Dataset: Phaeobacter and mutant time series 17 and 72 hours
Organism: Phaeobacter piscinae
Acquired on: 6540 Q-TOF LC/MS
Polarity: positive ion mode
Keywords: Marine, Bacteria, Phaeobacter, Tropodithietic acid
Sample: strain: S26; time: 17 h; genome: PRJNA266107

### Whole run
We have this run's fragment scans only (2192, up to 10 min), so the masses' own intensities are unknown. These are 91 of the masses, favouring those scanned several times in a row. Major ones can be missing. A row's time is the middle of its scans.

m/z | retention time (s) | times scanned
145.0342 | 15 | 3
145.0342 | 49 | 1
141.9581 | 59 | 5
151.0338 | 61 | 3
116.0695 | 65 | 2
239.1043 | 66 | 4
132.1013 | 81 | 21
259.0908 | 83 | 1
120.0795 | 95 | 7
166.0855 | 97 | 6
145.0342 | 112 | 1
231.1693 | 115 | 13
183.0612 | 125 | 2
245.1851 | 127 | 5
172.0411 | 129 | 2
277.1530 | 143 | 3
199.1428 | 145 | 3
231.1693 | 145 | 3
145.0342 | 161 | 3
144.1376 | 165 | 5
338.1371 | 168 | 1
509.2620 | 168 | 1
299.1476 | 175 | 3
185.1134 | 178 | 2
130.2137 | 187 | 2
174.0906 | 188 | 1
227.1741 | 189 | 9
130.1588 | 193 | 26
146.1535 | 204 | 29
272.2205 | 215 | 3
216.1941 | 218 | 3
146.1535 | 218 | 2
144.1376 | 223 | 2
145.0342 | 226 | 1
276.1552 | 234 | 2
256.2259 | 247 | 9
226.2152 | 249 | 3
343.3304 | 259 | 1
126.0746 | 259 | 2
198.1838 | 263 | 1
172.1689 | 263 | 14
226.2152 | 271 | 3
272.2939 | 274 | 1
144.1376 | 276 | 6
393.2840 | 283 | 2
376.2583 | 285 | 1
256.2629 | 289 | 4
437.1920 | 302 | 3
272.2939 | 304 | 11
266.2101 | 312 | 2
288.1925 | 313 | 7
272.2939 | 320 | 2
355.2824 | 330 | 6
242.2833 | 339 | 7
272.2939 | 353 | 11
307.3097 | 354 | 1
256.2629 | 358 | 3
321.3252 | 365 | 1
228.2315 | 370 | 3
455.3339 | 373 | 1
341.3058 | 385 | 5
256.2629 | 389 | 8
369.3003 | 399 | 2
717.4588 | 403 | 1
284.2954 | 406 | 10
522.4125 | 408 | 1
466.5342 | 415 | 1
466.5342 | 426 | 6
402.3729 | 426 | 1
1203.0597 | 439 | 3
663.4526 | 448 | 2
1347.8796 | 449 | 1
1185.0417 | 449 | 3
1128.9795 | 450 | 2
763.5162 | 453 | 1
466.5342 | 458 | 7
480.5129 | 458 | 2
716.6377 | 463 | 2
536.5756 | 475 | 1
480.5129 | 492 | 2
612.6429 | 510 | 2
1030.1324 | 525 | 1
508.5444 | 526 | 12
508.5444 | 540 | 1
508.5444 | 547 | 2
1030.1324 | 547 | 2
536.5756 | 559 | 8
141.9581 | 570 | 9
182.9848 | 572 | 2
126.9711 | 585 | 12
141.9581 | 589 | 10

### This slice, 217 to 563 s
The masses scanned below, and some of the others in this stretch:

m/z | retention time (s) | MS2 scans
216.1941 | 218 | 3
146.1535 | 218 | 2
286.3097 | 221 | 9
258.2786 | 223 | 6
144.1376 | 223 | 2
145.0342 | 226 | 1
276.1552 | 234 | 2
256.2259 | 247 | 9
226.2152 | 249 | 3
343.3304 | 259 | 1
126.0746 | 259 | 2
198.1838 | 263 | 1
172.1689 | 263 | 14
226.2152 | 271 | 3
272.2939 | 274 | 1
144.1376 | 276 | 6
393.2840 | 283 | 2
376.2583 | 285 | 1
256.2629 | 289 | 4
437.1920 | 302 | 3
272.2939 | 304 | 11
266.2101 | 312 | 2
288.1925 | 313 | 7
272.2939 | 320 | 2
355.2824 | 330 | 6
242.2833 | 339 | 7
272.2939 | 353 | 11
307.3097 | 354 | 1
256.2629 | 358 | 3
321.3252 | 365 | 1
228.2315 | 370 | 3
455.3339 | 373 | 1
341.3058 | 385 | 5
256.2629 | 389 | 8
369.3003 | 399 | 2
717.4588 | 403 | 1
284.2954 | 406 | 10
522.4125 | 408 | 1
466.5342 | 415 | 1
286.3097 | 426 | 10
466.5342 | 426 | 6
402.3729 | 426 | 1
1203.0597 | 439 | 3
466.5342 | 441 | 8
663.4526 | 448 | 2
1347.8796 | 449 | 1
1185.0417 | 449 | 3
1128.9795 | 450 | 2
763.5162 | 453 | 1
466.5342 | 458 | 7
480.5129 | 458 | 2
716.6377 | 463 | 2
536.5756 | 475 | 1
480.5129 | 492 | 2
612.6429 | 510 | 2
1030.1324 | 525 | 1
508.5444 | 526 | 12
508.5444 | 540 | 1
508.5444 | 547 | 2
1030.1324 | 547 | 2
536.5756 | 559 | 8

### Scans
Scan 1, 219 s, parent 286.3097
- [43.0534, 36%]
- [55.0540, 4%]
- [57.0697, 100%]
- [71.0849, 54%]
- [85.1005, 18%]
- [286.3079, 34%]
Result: Ion formula C18H40NO+; adduct and structure open. (p = 1.00).
Peaks:
m/z 286.3079 C18H40NO+ (precursor)
m/z 85.1005 C6H13+
m/z 71.0849 C5H11+
m/z 57.0697 C4H9+
m/z 55.0540 C4H7+
m/z 43.0534 C3H7+

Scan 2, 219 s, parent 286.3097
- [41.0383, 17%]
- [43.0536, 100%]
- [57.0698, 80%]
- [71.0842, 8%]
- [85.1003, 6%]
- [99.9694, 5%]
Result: Ion formula C18H40NO+; adduct and structure open. (p = 0.93).
Peaks:
m/z 85.1003 C6H13+
m/z 57.0698 C4H9+
m/z 43.0536 C3H7+
m/z 41.0383 C3H5+

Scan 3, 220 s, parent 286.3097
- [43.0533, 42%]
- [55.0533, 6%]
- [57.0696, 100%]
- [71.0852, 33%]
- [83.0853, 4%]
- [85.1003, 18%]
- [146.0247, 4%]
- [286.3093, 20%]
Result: Ion formula C18H40NO+; adduct and structure open. (p = 0.99).
Peaks:
m/z 286.3093 C18H40NO+ (precursor)
m/z 85.1003 C6H13+
m/z 83.0853 C6H11+
m/z 71.0852 C5H11+
m/z 57.0696 C4H9+
m/z 55.0533 C4H7+
m/z 43.0533 C3H7+

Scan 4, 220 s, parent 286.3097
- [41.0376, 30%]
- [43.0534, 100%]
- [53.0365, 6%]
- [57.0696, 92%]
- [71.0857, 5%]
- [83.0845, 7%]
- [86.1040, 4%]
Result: Ion formula C18H40NO+; adduct and structure open. (p = 0.93).
Peaks:
m/z 83.0845 C6H11+
m/z 71.0857 C5H11+
m/z 57.0696 C4H9+
m/z 43.0534 C3H7+
m/z 41.0376 C3H5+

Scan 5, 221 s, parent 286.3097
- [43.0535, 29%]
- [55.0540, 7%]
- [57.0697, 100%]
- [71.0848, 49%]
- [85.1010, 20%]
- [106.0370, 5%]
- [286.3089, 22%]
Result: Ion formula C18H40NO+; adduct and structure open. (p = 1.00).
Peaks:
m/z 286.3089 C18H40NO+ (precursor)
m/z 85.1010 C6H13+
m/z 71.0848 C5H11+
m/z 57.0697 C4H9+
m/z 55.0540 C4H7+
m/z 43.0535 C3H7+

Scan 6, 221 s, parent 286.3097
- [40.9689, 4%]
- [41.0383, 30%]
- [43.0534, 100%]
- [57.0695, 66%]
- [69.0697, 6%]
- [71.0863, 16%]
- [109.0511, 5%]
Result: Ion formula C18H40NO+; adduct and structure open. (p = 0.93).
Peaks:
m/z 71.0863 C5H11+
m/z 69.0697 C5H9+
m/z 57.0695 C4H9+
m/z 43.0534 C3H7+
m/z 41.0383 C3H5+

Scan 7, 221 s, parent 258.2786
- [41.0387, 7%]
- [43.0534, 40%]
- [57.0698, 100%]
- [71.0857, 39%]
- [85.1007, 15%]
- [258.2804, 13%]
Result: Ion formula C16H36NO+; adduct and structure open. (p = 0.99).
Peaks:
m/z 258.2804 C16H36NO+ (precursor)
m/z 85.1007 C6H13+
m/z 71.0857 C5H11+
m/z 57.0698 C4H9+
m/z 43.0534 C3H7+
m/z 41.0387 C3H5+

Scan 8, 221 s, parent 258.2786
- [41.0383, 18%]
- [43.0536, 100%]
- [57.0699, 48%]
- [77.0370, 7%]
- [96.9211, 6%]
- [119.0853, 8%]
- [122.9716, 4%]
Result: Ion formula C16H36NO+; adduct and structure open. (p = 0.96).
Peaks:
m/z 57.0699 C4H9+
m/z 43.0536 C3H7+
m/z 41.0383 C3H5+

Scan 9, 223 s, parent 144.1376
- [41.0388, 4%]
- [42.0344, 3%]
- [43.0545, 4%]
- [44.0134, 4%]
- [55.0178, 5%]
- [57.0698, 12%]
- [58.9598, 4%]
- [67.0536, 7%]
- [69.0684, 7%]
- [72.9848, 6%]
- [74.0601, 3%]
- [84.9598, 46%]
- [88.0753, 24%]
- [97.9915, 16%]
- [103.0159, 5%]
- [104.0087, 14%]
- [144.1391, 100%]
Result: C8H18NO+; most likely C8H17NO as [M+H]+. No structure assigned.

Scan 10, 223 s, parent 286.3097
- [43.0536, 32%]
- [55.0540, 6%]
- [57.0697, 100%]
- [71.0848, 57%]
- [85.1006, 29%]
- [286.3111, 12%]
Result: Ion formula C18H40NO+; adduct and structure open. (p = 1.00).
Peaks:
m/z 286.3111 C18H40NO+ (precursor)
m/z 85.1006 C6H13+
m/z 71.0848 C5H11+
m/z 57.0697 C4H9+
m/z 55.0540 C4H7+
m/z 43.0536 C3H7+

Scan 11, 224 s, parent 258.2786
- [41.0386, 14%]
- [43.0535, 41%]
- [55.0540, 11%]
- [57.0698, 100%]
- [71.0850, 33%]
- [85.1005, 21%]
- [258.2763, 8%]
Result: Ion formula C16H36NO+; adduct and structure open. (p = 0.99).
Peaks:
m/z 258.2763 C16H36NO+ (precursor)
m/z 85.1005 C6H13+
m/z 71.0850 C5H11+
m/z 57.0698 C4H9+
m/z 55.0540 C4H7+
m/z 43.0535 C3H7+
m/z 41.0386 C3H5+

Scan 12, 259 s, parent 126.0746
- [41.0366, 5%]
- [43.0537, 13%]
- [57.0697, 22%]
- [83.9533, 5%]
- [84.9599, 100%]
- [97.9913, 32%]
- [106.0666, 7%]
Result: Fragments with one fitting formula: 57.0697 C4H9+.

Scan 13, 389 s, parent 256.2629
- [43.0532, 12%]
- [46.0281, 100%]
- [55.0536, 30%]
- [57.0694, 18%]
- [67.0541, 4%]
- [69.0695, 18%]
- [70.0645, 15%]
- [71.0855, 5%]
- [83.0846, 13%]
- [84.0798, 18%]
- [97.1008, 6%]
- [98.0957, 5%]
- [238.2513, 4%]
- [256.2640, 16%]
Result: C16H34NO+; most likely C16H33NO as [M+H]+. No structure assigned. (p = 0.95).
Peaks:
m/z 256.2640 C16H34NO+ (precursor)
m/z 238.2513 C16H32N+ (H2O lost)
m/z 98.0957 C6H12N+
m/z 97.1008 C7H13+
m/z 84.0798 C5H10N+
m/z 83.0846 C6H11+
m/z 71.0855 C5H11+
m/z 70.0645 C4H8N+
m/z 69.0695 C5H9+
m/z 67.0541 C5H7+
m/z 57.0694 C4H9+
m/z 55.0536 C4H7+
m/z 46.0281 CH4NO+
m/z 43.0532 C3H7+
Chance of each structure for C16H33NO [M+H]+:
0.06 N-hexadecylidenehydroxylamine, CCCCCCCCCCCCCCCC=NO
0.05 N-pentadecylmethanimine oxide, C=[N+]([O-])CCCCCCCCCCCCCCC
0.89 something else

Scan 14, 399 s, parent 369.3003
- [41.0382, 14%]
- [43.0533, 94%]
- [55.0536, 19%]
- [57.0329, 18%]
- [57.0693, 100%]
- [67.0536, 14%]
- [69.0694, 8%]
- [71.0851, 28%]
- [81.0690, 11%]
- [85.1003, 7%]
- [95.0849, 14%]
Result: Ion formula C22H41O4+; adduct and structure open. (p = 0.99).
Peaks:
m/z 95.0849 C7H11+
m/z 85.1003 C6H13+
m/z 81.0690 C6H9+
m/z 71.0851 C5H11+
m/z 69.0694 C5H9+
m/z 67.0536 C5H7+
m/z 57.0693 C4H9+
m/z 57.0329 C3H5O+
m/z 55.0536 C4H7+
m/z 43.0533 C3H7+
m/z 41.0382 C3H5+

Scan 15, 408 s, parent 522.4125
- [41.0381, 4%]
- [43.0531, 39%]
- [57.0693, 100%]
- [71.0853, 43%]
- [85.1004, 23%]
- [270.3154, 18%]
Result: Candidate ion formulas, none certain: C31H56NO5+ 0.81. Under C31H56NO5+: fragments: 270.3154 C18H40N+, 85.1004 C6H13+, 71.0853 C5H11+, 57.0693 C4H9+, 43.0531 C3H7+, 41.0381 C3H5+.

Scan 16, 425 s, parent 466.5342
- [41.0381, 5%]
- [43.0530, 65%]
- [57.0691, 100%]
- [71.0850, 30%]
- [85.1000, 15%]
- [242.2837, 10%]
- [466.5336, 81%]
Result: Ion formula C32H68N+; adduct and structure open. (p = 1.00).
Peaks:
m/z 466.5336 C32H68N+ (precursor)
m/z 242.2837 C16H36N+
m/z 85.1000 C6H13+
m/z 71.0850 C5H11+
m/z 57.0691 C4H9+
m/z 41.0381 C3H5+

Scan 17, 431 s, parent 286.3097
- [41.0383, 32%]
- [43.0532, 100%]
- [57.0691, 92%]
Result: Ion formula C18H40NO+; adduct and structure open. (p = 0.93).
Peaks:
m/z 57.0691 C4H9+
m/z 43.0532 C3H7+
m/z 41.0383 C3H5+

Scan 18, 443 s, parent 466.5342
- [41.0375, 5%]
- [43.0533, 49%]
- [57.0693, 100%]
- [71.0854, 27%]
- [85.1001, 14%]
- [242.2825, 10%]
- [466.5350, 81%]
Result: Ion formula C32H68N+; adduct and structure open. (p = 1.00).
Peaks:
m/z 466.5350 C32H68N+ (precursor)
m/z 242.2825 C16H36N+
m/z 85.1001 C6H13+
m/z 71.0854 C5H11+
m/z 57.0693 C4H9+
m/z 43.0533 C3H7+
m/z 41.0375 C3H5+

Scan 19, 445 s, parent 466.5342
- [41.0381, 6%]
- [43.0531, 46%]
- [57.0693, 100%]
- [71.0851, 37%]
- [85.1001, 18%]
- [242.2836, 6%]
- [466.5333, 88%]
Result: Ion formula C32H68N+; adduct and structure open. (p = 1.00).
Peaks:
m/z 466.5333 C32H68N+ (precursor)
m/z 242.2836 C16H36N+
m/z 85.1001 C6H13+
m/z 71.0851 C5H11+
m/z 57.0693 C4H9+
m/z 43.0531 C3H7+
m/z 41.0381 C3H5+

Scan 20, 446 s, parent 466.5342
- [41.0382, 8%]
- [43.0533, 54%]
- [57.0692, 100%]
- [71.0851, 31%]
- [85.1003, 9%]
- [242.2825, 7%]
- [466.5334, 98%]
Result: Ion formula C32H68N+; adduct and structure open. (p = 1.00). Class: Organonitrogen compounds.
Peaks:
m/z 466.5334 C32H68N+ (precursor)
m/z 242.2825 C16H36N+
m/z 85.1003 C6H13+
m/z 71.0851 C5H11+
m/z 57.0692 C4H9+
m/z 43.0533 C3H7+
m/z 41.0382 C3H5+

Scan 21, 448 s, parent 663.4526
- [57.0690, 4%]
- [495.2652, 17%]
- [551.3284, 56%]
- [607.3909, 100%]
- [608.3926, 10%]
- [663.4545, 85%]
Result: [M+H]+ of C42H63O4P. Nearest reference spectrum Tris(2,4-di-tert-butylphenyl)phosphate, c1cc(C(C)(C)C)cc(C(C)(C)C)c1OP(=O)(Oc1ccc(C(C)(C)C)cc1C(C)(C)C)Oc1ccc(C(C)(C)C)cc1C(C)(C)C; the fit is partial, so an isomer is as likely.
Peaks:
m/z 663.4545 C42H64O4P+ (precursor)
m/z 607.3909 C38H56O4P+ (C4H8 lost)
m/z 551.3284 C34H48O4P+
m/z 495.2652 C30H40O4P+

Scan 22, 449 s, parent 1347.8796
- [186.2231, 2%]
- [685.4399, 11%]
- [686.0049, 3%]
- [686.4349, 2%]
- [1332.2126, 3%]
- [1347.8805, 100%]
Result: Appears at about the same time as scan 21, and the two masses fit one molecule, C42H63O4P, as [M+H]+ there and [2M+Na]+ here. The ion is then C84H126NaO8P2+.

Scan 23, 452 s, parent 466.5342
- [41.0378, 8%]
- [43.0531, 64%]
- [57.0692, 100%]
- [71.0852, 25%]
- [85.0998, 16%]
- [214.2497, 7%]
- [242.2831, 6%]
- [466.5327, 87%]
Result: Ion formula C32H68N+; adduct and structure open. (p = 1.00).
Peaks:
m/z 466.5327 C32H68N+ (precursor)
m/z 242.2831 C16H36N+
m/z 71.0852 C5H11+
m/z 57.0692 C4H9+
m/z 43.0531 C3H7+
m/z 41.0378 C3H5+

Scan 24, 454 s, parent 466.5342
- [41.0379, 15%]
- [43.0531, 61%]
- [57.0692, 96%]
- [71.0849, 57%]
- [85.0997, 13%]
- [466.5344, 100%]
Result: Ion formula C32H68N+; adduct and structure open. (p = 1.00).
Peaks:
m/z 466.5344 C32H68N+ (precursor)
m/z 71.0849 C5H11+
m/z 57.0692 C4H9+
m/z 43.0531 C3H7+
m/z 41.0379 C3H5+

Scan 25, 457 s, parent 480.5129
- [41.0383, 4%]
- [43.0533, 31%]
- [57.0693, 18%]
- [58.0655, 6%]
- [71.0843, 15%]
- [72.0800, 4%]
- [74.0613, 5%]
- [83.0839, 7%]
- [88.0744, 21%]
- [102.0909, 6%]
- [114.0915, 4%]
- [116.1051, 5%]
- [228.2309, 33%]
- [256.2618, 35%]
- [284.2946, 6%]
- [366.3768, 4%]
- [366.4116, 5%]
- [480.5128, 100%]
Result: C32H66NO+; most likely C32H65NO as [M+H]+. No structure assigned. (p = 0.75).
Peaks:
m/z 480.5128 C32H66NO+ (precursor)
m/z 284.2946 C18H38NO+
m/z 256.2618 C16H34NO+
m/z 228.2309 C14H30NO+
m/z 114.0915 C6H12NO+
m/z 102.0909 C5H12NO+
m/z 72.0800 C4H10N+
m/z 58.0655 C3H8N+
m/z 57.0693 C4H9+
m/z 43.0533 C3H7+
m/z 41.0383 C3H5+
Chance of each structure for C32H65NO [M+H]+:
0.38 N-octadecyltetradecanamide, CCCCCCCCCCCCCCCCCCNC(=O)CCCCCCCCCCCCC
0.27 N-hexadecylhexadecanamide, CCCCCCCCCCCCCCCCNC(=O)CCCCCCCCCCCCCCC
0.35 something else

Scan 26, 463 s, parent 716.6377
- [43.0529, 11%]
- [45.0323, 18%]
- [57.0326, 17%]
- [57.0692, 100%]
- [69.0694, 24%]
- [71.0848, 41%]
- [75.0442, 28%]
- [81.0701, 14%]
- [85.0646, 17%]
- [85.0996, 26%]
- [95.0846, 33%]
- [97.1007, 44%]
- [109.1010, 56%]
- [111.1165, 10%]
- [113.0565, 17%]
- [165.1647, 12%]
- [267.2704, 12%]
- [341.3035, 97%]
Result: C42H86NO7+; most likely C42H82O7 as [M+NH4]+. No structure assigned. (p = 0.96).
Peaks:
m/z 341.3035 C21H41O3+
m/z 165.1647 C12H21+
m/z 111.1165 C8H15+
m/z 109.1010 C8H13+
m/z 97.1007 C7H13+
m/z 95.0846 C7H11+
m/z 85.0646 C5H9O+
m/z 81.0701 C6H9+
m/z 75.0442 C3H7O2+
m/z 71.0848 C5H11+
m/z 69.0694 C5H9+
m/z 57.0692 C4H9+
m/z 57.0326 C3H5O+
m/z 45.0323 C2H5O+
Chance of each structure for C42H82O7 [M+NH4]+:
0.16 CCCCCCCCCCCCCCCCCC(=O)OCC(COCC(O)CO)OC(=O)CCCCCCCCCCCCCCCCC
0.06 CCCCCCCCCCCCCCCCCC(=O)OCC(COC(=O)CCCCCCCCCCCCCCCCC)OCC(O)CO (in silico)
0.05 CCCCCCCCCCCCCCCCCC(=O)OCC(O)COCC(CO)OC(=O)CCCCCCCCCCCCCCCCC
0.05 CC(C)CCCCCCCCCCCCCCC(=O)OCC(O)COCC(O)COC(=O)CCCCCCCCCCCCCCC(C)C
0.04 CCCCCCCCCCCCCCCCCC(=O)OCC(O)COCC(O)COC(=O)CCCCCCCCCCCCCCCCC
0.64 something else

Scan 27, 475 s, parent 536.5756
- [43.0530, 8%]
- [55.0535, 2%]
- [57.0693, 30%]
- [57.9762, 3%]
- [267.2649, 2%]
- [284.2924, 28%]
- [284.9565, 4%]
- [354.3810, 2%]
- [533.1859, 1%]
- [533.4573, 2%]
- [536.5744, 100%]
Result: Ion formula C36H74NO+; adduct and structure open. A better scan would help confirm this.

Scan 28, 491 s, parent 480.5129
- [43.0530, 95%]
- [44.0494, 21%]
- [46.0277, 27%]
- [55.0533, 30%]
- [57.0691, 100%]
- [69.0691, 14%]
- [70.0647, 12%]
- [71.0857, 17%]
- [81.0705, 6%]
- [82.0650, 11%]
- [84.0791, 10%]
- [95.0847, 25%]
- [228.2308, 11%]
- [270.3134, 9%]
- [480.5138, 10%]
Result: C32H66NO+; most likely C32H65NO as [M+H]+. No structure assigned. (p = 0.94).
Peaks:
m/z 480.5138 C32H66NO+ (precursor)
m/z 270.3134 C18H40N+
m/z 228.2308 C14H30NO+
m/z 95.0847 C7H11+
m/z 82.0650 C5H8N+
m/z 81.0705 C6H9+
m/z 71.0857 C5H11+
m/z 70.0647 C4H8N+
m/z 69.0691 C5H9+
m/z 57.0691 C4H9+
m/z 55.0533 C4H7+
m/z 46.0277 CH4NO+
m/z 44.0494 C2H6N+
Chance of each structure for C32H65NO [M+H]+:
0.16 CCCCCCCCCCCCCCCCN(C=O)CCCCCCCCCCCCCCC (in silico)
0.03 N-hexadecylhexadecanamide, CCCCCCCCCCCCCCCCNC(=O)CCCCCCCCCCCCCCC
0.81 something else

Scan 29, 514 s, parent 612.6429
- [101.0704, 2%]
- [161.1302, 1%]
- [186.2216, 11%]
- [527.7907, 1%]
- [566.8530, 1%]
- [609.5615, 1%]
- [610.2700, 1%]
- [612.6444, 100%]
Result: Candidate ion formulas, none certain: C43H82N+ 0.09. Fragments with one fitting formula: 101.0704 C4H9N2O+.

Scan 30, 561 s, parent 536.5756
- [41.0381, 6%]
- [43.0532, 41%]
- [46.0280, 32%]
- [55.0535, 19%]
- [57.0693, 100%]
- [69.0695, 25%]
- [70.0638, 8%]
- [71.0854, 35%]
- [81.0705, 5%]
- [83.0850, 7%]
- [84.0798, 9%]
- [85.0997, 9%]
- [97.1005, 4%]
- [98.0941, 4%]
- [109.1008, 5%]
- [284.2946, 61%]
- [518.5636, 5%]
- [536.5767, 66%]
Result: C36H74NO+; most likely C36H73NO as [M+H]+. No structure assigned. (p = 0.97).
Peaks:
m/z 536.5767 C36H74NO+ (precursor)
m/z 518.5636 C36H72N+ (H2O lost)
m/z 284.2946 C18H38NO+
m/z 109.1008 C8H13+
m/z 97.1005 C7H13+
m/z 84.0798 C5H10N+
m/z 83.0850 C6H11+
m/z 81.0705 C6H9+
m/z 71.0854 C5H11+
m/z 69.0695 C5H9+
m/z 57.0693 C4H9+
m/z 55.0535 C4H7+
m/z 46.0280 CH4NO+
m/z 43.0532 C3H7+
m/z 41.0381 C3H5+
Chance of each structure for C36H73NO [M+H]+:
0.34 N-octadecyloctadecanamide, CCCCCCCCCCCCCCCCCCNC(=O)CCCCCCCCCCCCCCCCC
0.07 N-octadecyloctadecan-1-imine oxide, CCCCCCCCCCCCCCCCCC=[N+]([O-])CCCCCCCCCCCCCCCCCC
0.05 16-methyl-N-(16-methylheptadecyl)heptadecanamide, CC(C)CCCCCCCCCCCCCCCNC(=O)CCCCCCCCCCCCCCC(C)C
0.04 CCCCCCCCCCCCCCCCCCN(C=O)CCCCCCCCCCCCCCCCC (in silico)
0.50 something else

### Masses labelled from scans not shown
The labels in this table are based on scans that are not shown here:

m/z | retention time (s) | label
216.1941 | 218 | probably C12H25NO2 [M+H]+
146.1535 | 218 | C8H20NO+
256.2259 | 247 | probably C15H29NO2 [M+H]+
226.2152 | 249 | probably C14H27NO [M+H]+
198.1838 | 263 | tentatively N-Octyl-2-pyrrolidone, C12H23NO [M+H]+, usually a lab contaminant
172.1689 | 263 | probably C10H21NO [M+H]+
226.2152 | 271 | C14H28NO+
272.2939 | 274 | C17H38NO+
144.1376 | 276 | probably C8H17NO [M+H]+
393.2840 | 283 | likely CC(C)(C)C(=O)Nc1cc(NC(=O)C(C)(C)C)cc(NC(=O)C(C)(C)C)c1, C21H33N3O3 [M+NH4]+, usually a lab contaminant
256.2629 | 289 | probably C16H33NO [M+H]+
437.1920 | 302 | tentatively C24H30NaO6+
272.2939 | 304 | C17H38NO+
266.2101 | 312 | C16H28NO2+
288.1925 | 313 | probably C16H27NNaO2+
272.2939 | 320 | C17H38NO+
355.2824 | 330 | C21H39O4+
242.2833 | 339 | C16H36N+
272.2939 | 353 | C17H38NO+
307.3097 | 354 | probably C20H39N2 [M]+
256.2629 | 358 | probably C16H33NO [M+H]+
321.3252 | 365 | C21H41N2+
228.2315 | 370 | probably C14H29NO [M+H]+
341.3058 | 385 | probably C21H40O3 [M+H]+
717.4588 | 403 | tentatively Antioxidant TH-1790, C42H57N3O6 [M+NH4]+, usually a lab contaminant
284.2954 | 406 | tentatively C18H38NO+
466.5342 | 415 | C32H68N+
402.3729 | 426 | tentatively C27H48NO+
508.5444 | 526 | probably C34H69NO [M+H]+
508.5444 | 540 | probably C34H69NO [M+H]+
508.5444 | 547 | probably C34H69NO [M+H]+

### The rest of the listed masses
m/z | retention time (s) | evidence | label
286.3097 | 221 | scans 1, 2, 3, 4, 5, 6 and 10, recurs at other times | C18H40NO+ (perhaps background, or a peak's tail)
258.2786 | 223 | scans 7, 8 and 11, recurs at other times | C16H36NO+ (perhaps background, or a peak's tail)
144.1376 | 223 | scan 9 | probably C8H17NO [M+H]+
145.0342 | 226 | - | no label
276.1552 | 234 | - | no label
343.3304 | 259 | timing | probably [2M+H]+ of the molecule that gives 172.1689 (C10H21NO)
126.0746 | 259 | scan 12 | no label
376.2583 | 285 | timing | probably [M+H]+ of the molecule that gives 393.2840 (C21H33N3O3), usually a lab contaminant
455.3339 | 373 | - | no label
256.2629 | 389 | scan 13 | probably C16H33NO [M+H]+
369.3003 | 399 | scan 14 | C22H41O4+
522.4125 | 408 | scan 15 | no label
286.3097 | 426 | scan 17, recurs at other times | C18H40NO+ (perhaps background, or a peak's tail)
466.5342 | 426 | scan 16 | C32H68N+
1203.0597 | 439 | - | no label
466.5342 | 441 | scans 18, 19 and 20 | C32H68N+
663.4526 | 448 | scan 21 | tentatively Tris(2,4-di-tert-butylphenyl)phosphate or an isomer, C42H63O4P [M+H]+, usually a lab contaminant
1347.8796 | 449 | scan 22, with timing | probably [2M+Na]+ of the molecule that gives 663.4526 (tentatively Tris(2,4-di-tert-butylphenyl)phosphate or an isomer), usually a lab contaminant
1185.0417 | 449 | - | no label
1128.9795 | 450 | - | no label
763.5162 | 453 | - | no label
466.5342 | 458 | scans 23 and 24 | C32H68N+
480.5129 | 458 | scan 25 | probably C32H65NO [M+H]+
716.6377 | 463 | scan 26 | probably C42H82O7 [M+NH4]+
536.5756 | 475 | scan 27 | probably C36H74NO+
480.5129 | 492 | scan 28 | probably C32H65NO [M+H]+
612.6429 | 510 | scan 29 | no label
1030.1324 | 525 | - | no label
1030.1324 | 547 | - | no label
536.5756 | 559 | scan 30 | probably C36H73NO [M+H]+

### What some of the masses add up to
- At 263 s, 2 masses probably come from one molecule, C10H21NO: 172.1689 [M+H]+ and 343.3304 [2M+H]+.
- At 283 s, 2 masses probably come from one molecule, likely CC(C)(C)C(=O)Nc1cc(NC(=O)C(C)(C)C)cc(NC(=O)C(C)(C)C)c1 (C21H33N3O3), usually a lab contaminant: 393.2840 [M+NH4]+ and 376.2583 [M+H]+.
- At 448 s, 2 masses probably come from one molecule, tentatively Tris(2,4-di-tert-butylphenyl)phosphate or an isomer (C42H63O4P), usually a lab contaminant: 663.4526 [M+H]+ and 1347.8796 [2M+Na]+.